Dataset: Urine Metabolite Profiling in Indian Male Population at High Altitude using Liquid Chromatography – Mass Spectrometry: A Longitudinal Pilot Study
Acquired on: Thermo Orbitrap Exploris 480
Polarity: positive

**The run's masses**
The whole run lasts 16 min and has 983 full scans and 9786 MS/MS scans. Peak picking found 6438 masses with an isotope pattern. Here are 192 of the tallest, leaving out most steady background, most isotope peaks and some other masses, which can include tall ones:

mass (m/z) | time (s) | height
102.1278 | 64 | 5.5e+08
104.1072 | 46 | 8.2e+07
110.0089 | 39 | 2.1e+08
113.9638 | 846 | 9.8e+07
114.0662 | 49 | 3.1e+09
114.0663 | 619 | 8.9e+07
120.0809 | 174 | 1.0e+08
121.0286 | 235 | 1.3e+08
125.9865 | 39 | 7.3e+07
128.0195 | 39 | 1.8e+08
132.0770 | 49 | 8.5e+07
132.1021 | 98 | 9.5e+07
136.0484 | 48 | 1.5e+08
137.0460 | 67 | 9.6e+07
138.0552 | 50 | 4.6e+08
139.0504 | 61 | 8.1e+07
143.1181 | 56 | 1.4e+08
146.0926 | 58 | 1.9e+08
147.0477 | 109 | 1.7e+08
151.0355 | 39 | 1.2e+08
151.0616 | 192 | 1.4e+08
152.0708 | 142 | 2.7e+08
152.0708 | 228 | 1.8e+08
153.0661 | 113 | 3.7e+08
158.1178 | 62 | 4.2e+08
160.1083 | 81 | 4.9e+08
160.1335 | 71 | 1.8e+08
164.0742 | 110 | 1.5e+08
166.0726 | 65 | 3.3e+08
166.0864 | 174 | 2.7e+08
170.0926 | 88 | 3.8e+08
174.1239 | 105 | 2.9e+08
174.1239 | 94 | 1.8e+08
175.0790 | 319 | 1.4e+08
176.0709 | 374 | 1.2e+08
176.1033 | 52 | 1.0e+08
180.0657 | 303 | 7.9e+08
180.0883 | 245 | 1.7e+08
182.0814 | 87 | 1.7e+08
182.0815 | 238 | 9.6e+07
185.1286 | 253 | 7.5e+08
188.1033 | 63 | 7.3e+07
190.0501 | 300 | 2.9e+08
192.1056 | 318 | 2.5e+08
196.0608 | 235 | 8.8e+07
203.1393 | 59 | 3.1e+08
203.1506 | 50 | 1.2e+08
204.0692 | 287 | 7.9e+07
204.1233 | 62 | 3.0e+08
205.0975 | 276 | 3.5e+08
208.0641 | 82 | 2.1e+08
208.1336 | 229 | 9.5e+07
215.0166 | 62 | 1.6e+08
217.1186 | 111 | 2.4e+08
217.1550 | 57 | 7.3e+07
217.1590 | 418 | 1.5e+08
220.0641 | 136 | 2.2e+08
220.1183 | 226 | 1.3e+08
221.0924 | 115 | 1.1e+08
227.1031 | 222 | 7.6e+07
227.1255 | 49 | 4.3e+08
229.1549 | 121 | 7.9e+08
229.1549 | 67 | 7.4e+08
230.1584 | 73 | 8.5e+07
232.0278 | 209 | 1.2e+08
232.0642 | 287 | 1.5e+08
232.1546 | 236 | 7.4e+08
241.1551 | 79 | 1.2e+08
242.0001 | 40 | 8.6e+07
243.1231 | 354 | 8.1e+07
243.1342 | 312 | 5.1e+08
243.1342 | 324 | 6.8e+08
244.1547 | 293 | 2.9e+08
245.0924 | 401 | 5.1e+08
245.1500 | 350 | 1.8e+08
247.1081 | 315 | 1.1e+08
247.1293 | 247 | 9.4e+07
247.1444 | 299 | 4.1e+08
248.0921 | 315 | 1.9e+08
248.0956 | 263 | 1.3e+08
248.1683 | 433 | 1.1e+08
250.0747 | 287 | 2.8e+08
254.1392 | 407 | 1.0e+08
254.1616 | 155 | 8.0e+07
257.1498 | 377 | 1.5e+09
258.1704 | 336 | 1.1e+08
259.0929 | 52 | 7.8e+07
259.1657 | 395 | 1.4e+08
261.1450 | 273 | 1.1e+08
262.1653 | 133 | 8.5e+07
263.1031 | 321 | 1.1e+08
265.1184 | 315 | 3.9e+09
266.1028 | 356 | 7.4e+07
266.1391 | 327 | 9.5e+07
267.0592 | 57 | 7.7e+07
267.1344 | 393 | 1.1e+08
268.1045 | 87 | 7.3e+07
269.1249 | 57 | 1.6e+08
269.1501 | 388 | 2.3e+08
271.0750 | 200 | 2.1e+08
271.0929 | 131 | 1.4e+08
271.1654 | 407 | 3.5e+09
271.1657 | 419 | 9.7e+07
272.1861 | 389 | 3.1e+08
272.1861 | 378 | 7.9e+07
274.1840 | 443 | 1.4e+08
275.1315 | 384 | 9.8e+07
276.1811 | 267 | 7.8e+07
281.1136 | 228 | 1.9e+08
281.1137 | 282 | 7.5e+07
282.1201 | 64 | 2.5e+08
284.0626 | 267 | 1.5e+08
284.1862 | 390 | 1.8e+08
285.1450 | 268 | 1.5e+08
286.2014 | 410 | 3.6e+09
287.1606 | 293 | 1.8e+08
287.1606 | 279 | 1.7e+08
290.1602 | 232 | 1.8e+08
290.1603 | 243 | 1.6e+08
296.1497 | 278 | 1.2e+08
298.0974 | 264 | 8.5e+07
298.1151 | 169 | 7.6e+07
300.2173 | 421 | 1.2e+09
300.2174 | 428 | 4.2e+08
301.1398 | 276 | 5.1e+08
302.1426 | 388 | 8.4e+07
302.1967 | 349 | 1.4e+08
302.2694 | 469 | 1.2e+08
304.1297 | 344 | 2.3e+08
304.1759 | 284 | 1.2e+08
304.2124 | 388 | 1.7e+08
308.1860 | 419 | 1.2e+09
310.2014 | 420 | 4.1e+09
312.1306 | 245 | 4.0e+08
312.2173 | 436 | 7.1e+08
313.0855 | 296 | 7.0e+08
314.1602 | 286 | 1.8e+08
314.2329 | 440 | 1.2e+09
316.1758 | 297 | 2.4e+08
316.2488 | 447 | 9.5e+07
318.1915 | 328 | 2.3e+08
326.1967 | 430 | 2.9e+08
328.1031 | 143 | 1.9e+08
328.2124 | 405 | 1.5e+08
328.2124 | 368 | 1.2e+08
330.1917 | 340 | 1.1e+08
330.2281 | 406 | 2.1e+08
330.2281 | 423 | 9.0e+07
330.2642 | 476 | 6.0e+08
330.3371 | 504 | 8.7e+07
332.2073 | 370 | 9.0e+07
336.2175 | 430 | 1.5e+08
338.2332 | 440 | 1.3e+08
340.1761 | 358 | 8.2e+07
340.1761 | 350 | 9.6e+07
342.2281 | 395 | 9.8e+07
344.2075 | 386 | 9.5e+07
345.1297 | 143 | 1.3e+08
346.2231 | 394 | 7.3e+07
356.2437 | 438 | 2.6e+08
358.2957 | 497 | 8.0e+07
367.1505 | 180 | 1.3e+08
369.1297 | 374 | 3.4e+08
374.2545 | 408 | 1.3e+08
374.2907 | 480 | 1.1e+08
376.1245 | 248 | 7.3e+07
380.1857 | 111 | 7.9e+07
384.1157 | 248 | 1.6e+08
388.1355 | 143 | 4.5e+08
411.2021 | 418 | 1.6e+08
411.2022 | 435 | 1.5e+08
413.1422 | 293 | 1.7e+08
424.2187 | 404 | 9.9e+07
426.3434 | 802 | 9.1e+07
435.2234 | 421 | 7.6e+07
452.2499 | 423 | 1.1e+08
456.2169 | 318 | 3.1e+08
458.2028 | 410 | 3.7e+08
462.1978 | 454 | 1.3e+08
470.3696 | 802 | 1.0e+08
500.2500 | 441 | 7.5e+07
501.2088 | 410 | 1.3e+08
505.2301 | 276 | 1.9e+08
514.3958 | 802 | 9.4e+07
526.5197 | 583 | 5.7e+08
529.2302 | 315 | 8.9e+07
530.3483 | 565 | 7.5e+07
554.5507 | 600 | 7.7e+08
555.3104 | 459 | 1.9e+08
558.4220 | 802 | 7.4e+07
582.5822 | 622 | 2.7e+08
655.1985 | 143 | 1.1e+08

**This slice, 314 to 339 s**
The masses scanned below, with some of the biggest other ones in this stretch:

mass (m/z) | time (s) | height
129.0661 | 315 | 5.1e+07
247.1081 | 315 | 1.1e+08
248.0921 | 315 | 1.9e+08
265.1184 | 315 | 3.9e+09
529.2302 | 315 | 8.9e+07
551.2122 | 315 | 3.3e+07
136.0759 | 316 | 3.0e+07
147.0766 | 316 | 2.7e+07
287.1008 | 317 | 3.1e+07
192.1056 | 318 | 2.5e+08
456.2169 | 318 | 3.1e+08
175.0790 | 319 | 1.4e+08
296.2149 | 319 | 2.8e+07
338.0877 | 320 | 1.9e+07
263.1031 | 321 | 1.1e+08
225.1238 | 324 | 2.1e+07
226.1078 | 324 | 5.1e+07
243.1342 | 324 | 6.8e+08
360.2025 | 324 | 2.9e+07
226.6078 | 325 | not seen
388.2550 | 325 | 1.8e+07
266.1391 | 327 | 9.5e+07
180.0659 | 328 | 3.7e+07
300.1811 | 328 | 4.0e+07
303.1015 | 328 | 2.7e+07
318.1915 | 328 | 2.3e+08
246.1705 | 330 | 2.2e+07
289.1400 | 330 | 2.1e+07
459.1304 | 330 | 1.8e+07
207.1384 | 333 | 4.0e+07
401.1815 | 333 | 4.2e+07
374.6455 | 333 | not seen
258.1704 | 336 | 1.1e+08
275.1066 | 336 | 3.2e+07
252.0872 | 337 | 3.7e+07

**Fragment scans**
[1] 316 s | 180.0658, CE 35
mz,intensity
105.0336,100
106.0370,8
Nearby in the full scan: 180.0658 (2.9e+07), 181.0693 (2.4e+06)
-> Composition C9H10NO3+; not identified further. (p = 1.00). Likely class: Benzene and substituted derivatives.
Peaks: 105.0336 C7H5O+

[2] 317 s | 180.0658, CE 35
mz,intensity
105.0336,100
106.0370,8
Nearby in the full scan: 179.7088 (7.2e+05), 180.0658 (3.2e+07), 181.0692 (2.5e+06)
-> Composition C9H10NO3+; not identified further. (p = 1.00).
Peaks: 105.0336 C7H5O+

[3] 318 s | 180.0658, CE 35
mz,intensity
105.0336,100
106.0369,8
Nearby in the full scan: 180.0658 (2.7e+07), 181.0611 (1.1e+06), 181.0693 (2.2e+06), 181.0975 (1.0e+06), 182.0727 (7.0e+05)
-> Composition C9H10NO3+; not identified further. (p = 1.00).
Peaks: 105.0336 C7H5O+

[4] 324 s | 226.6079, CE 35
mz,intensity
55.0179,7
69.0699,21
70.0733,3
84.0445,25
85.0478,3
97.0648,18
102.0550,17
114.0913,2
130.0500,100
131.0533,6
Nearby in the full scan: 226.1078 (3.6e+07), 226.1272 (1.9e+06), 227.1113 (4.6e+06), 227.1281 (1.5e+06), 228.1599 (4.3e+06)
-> Unknown.

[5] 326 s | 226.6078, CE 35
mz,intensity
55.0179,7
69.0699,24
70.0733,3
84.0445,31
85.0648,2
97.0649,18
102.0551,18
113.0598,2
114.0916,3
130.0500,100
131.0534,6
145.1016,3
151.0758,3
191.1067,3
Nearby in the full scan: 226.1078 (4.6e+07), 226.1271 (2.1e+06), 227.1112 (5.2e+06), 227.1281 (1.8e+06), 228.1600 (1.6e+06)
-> Unknown.

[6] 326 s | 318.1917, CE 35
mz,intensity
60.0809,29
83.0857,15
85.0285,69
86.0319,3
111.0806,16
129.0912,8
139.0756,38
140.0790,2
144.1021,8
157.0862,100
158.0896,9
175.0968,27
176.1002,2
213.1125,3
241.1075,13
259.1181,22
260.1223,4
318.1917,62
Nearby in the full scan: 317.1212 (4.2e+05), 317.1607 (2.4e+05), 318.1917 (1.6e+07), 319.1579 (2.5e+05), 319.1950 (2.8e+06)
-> Tentatively the lipid CAR 8:1;O2 (C15H27NO6, [M+H]+). (p = 0.53).
Peaks: 318.1917 C15H28NO6+ (precursor) | 259.1181 C12H19O6+ | 241.1075 C12H17O5+ | 175.0968 C8H15O4+ | 157.0862 C8H13O3+ | 144.1021 C7H14NO2+ | 139.0756 C8H11O2+ | 129.0912 C7H13O2+ | 111.0806 C7H11O+ | 85.0285 C4H5O2+ | 83.0857 C6H11+ | 60.0809 C3H10N+

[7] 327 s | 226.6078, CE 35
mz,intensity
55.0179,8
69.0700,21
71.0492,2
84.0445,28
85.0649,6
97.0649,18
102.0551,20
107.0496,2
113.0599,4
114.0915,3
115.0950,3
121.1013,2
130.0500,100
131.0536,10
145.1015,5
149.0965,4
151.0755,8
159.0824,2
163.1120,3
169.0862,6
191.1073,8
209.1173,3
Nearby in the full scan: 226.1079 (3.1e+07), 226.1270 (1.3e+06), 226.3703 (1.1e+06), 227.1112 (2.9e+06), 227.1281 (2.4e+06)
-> Unassigned.

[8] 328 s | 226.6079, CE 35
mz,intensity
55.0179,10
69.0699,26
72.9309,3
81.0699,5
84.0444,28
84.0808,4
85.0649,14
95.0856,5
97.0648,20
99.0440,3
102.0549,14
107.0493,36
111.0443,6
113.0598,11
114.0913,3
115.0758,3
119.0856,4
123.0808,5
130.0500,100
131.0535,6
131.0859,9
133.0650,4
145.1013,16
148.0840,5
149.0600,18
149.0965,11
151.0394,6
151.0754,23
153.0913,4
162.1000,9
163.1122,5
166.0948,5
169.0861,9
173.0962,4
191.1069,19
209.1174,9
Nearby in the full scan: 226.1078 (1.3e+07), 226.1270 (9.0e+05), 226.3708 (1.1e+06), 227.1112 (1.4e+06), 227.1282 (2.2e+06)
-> Unassigned.

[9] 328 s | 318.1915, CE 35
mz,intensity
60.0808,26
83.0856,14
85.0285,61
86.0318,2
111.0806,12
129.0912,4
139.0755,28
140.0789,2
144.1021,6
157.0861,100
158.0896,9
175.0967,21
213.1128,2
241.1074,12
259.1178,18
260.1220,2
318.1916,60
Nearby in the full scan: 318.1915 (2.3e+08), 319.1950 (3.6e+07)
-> Tentatively the lipid CAR 8:1;O2 (C15H27NO6, [M+H]+). (p = 0.53).
Peaks: 318.1916 C15H28NO6+ (precursor) | 259.1178 C12H19O6+ | 241.1074 C12H17O5+ | 175.0967 C8H15O4+ | 157.0861 C8H13O3+ | 144.1021 C7H14NO2+ | 139.0755 C8H11O2+ | 129.0912 C7H13O2+ | 111.0806 C7H11O+ | 85.0285 C4H5O2+ | 83.0856 C6H11+ | 60.0808 C3H10N+

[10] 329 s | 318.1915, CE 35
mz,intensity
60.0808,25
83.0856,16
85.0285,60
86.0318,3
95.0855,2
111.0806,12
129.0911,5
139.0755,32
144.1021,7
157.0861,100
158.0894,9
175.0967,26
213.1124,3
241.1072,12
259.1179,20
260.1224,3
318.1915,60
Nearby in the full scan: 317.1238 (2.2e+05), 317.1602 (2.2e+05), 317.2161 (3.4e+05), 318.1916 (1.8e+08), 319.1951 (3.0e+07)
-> Tentatively the lipid CAR 8:1;O2 (C15H27NO6, [M+H]+). (p = 0.53).
Peaks: 318.1915 C15H28NO6+ (precursor) | 259.1179 C12H19O6+ | 241.1072 C12H17O5+ | 175.0967 C8H15O4+ | 157.0861 C8H13O3+ | 144.1021 C7H14NO2+ | 139.0755 C8H11O2+ | 129.0911 C7H13O2+ | 111.0806 C7H11O+ | 85.0285 C4H5O2+ | 83.0856 C6H11+ | 60.0808 C3H10N+

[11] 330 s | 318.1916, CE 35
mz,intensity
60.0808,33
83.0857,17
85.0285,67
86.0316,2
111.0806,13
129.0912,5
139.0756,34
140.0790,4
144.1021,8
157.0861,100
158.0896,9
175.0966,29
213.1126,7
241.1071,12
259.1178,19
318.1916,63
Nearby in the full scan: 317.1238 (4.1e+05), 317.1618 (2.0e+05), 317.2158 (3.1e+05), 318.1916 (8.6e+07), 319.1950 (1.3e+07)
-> Tentatively the lipid CAR 8:1;O2 (C15H27NO6, [M+H]+). (p = 0.53).
Peaks: 318.1916 C15H28NO6+ (precursor) | 259.1178 C12H19O6+ | 241.1071 C12H17O5+ | 213.1126 C11H17O4+ | 175.0966 C8H15O4+ | 157.0861 C8H13O3+ | 144.1021 C7H14NO2+ | 139.0756 C8H11O2+ | 129.0912 C7H13O2+ | 111.0806 C7H11O+ | 85.0285 C4H5O2+ | 83.0857 C6H11+ | 60.0808 C3H10N+

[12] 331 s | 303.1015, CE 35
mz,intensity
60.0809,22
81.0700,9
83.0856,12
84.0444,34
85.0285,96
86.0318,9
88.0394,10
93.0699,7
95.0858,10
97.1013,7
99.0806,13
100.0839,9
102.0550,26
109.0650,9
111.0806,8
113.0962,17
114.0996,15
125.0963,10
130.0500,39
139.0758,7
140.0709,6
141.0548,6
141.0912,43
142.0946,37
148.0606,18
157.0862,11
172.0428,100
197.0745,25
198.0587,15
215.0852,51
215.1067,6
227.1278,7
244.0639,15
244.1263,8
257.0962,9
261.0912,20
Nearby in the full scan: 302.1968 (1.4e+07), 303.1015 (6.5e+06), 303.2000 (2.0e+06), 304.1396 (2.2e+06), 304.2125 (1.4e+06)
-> Ion C12H19N2O5S+, likely [M+H]+ of C12H18N2O5S; structure open. (p = 0.83). Likely class: Carboxylic acids and derivatives.
Peaks: 261.0912 C10H17N2O4S+ | 257.0962 C11H17N2O3S+ | 244.0639 C10H14NO4S+ | 227.1278 C12H19O4+ | 215.0852 C9H15N2O2S+ | 198.0587 C9H12NO2S+ | 197.0745 C9H13N2OS+ | 172.0428 C7H10NO2S+ | 157.0862 C8H13O3+ | 148.0606 C5H10NO4+ | 141.0912 C8H13O2+ | 141.0548 C7H9O3+ | 140.0709 C7H10NO2+ | 139.0758 C8H11O2+ | 130.0500 C5H8NO3+ | 125.0963 C8H13O+ | 113.0962 C7H13O+ | 111.0806 C7H11O+ | 109.0650 C7H9O+ | 102.0550 C4H8NO2+ | 99.0806 C6H11O+ | 97.1013 C7H13+ | 95.0858 C7H11+ | 93.0699 C7H9+ | 88.0394 C3H6NO2+ | 85.0285 C4H5O2+ | 84.0444 C4H6NO+ | 83.0856 C6H11+ | 81.0700 C6H9+ | 60.0809 C3H10N+

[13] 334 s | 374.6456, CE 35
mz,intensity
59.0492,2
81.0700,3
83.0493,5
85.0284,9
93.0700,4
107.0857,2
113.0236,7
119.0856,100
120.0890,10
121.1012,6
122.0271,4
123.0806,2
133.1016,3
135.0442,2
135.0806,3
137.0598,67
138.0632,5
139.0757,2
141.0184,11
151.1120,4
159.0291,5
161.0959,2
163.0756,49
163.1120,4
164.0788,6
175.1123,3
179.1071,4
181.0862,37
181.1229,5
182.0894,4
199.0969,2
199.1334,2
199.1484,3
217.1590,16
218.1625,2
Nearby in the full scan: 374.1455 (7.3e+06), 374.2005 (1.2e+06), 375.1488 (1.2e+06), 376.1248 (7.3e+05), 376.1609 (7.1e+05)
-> Small ions: 159.0291 C6H7O5+, 141.0184 C6H5O4+, 137.0598 C8H9O2+, 121.1012 C9H13+, 119.0856 C9H11+, 113.0236 C5H5O3+, 85.0284 C4H5O2+.

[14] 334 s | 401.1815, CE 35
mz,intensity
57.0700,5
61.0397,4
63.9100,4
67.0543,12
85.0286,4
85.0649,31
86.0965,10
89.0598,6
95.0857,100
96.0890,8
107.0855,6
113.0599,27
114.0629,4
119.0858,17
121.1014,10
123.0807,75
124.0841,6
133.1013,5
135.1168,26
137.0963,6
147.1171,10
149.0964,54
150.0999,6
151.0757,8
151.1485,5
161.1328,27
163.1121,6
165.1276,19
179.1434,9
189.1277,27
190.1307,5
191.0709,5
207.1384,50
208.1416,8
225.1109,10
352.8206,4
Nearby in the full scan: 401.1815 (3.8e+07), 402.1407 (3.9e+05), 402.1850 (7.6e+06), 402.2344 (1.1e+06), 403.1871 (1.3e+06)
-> Small ions: 165.1276 C11H17O+, 163.1121 C11H15O+, 161.1328 C12H17+, 151.1485 C11H19+, 151.0757 C9H11O2+, 149.0964 C10H13O+, 147.1171 C11H15+, 137.0963 C9H13O+, 135.1168 C10H15+, 133.1013 C10H13+, 123.0807 C8H11O+, 121.1014 C9H13+, 119.0858 C9H11+, 113.0599 C6H9O2+, 107.0855 C8H11+, 95.0857 C7H11+, 89.0598 C4H9O2+, 86.0965 C5H12N+, 85.0649 C5H9O+, 67.0543 C5H7+.

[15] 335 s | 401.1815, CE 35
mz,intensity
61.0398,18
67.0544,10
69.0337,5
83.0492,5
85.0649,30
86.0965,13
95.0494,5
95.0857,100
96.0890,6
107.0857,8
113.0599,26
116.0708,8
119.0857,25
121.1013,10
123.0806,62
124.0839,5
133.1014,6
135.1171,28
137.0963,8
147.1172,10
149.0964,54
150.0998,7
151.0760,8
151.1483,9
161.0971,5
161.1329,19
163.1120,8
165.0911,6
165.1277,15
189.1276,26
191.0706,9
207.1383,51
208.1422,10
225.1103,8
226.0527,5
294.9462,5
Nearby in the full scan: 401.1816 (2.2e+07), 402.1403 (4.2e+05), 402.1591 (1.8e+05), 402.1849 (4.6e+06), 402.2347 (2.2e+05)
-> Small ions: 165.1277 C11H17O+, 163.1120 C11H15O+, 161.1329 C12H17+, 151.1483 C11H19+, 151.0760 C9H11O2+, 149.0964 C10H13O+, 147.1172 C11H15+, 137.0963 C9H13O+, 135.1171 C10H15+, 133.1014 C10H13+, 123.0806 C8H11O+, 121.1013 C9H13+, 119.0857 C9H11+, 116.0708 C5H10NO2+, 113.0599 C6H9O2+, 107.0857 C8H11+, 95.0857 C7H11+, 95.0494 C6H7O+, 86.0965 C5H12N+, 85.0649 C5H9O+, 83.0492 C5H7O+, 67.0544 C5H7+.

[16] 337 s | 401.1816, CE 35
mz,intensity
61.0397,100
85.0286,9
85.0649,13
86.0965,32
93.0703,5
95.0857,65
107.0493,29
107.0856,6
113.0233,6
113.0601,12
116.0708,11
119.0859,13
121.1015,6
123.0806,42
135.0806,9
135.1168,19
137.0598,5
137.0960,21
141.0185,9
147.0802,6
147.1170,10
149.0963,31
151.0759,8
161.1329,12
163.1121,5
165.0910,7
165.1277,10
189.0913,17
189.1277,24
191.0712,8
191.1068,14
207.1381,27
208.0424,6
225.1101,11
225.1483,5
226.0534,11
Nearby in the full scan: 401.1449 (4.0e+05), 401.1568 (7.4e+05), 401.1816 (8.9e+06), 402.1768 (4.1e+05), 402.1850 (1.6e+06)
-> Small ions: 165.1277 C11H17O+, 161.1329 C12H17+, 151.0759 C9H11O2+, 149.0963 C10H13O+, 147.1170 C11H15+, 147.0802 C10H11O+, 141.0185 C6H5O4+, 137.0960 C9H13O+, 137.0598 C8H9O2+, 135.1168 C10H15+, 135.0806 C9H11O+, 123.0806 C8H11O+, 121.1015 C9H13+, 119.0859 C9H11+, 116.0708 C5H10NO2+, 113.0601 C6H9O2+, 113.0233 C5H5O3+, 107.0856 C8H11+, 107.0493 C7H7O+, 95.0857 C7H11+, 93.0703 C7H9+, 86.0965 C5H12N+, 85.0649 C5H9O+, 85.0286 C4H5O2+.

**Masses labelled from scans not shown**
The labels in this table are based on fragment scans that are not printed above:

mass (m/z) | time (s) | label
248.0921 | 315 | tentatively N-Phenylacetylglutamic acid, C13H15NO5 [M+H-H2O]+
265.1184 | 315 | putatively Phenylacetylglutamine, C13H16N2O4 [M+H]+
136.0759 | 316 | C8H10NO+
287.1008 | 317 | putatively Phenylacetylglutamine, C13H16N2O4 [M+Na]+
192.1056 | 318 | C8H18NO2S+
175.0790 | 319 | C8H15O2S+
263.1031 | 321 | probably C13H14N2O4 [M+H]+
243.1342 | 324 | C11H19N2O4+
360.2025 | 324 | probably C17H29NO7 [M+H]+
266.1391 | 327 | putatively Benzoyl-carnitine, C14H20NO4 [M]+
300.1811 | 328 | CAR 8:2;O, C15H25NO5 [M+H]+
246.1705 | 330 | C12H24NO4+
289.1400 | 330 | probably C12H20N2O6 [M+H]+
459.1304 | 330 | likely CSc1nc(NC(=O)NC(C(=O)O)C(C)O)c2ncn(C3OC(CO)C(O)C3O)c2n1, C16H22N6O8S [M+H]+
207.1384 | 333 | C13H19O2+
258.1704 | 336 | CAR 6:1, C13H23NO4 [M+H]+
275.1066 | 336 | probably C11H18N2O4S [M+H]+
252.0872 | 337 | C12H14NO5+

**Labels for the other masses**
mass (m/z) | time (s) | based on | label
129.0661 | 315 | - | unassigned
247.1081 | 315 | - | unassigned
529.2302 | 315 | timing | probably [2M+H]+ of the molecule that gives 265.1184 (putatively Phenylacetylglutamine)
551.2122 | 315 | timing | probably [2M+Na]+ of the molecule that gives 265.1184 (putatively Phenylacetylglutamine)
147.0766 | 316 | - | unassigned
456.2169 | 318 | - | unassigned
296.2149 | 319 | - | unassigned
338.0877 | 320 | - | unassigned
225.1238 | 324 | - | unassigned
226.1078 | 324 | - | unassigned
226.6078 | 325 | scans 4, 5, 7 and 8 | unassigned
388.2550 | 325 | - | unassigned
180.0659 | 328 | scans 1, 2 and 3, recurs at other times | C9H10NO3+ (perhaps background, or a peak's tail)
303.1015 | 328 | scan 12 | probably C12H18N2O5S [M+H]+
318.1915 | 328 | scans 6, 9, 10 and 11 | tentatively CAR 8:1;O2, C15H27NO6 [M+H]+
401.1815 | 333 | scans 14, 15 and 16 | unassigned
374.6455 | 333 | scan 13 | unassigned

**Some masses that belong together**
- At 315 s, 3 masses probably come from one molecule, putatively Phenylacetylglutamine (C13H16N2O4): 265.1184 [M+H]+, 529.2302 [2M+H]+ and 551.2122 [2M+Na]+.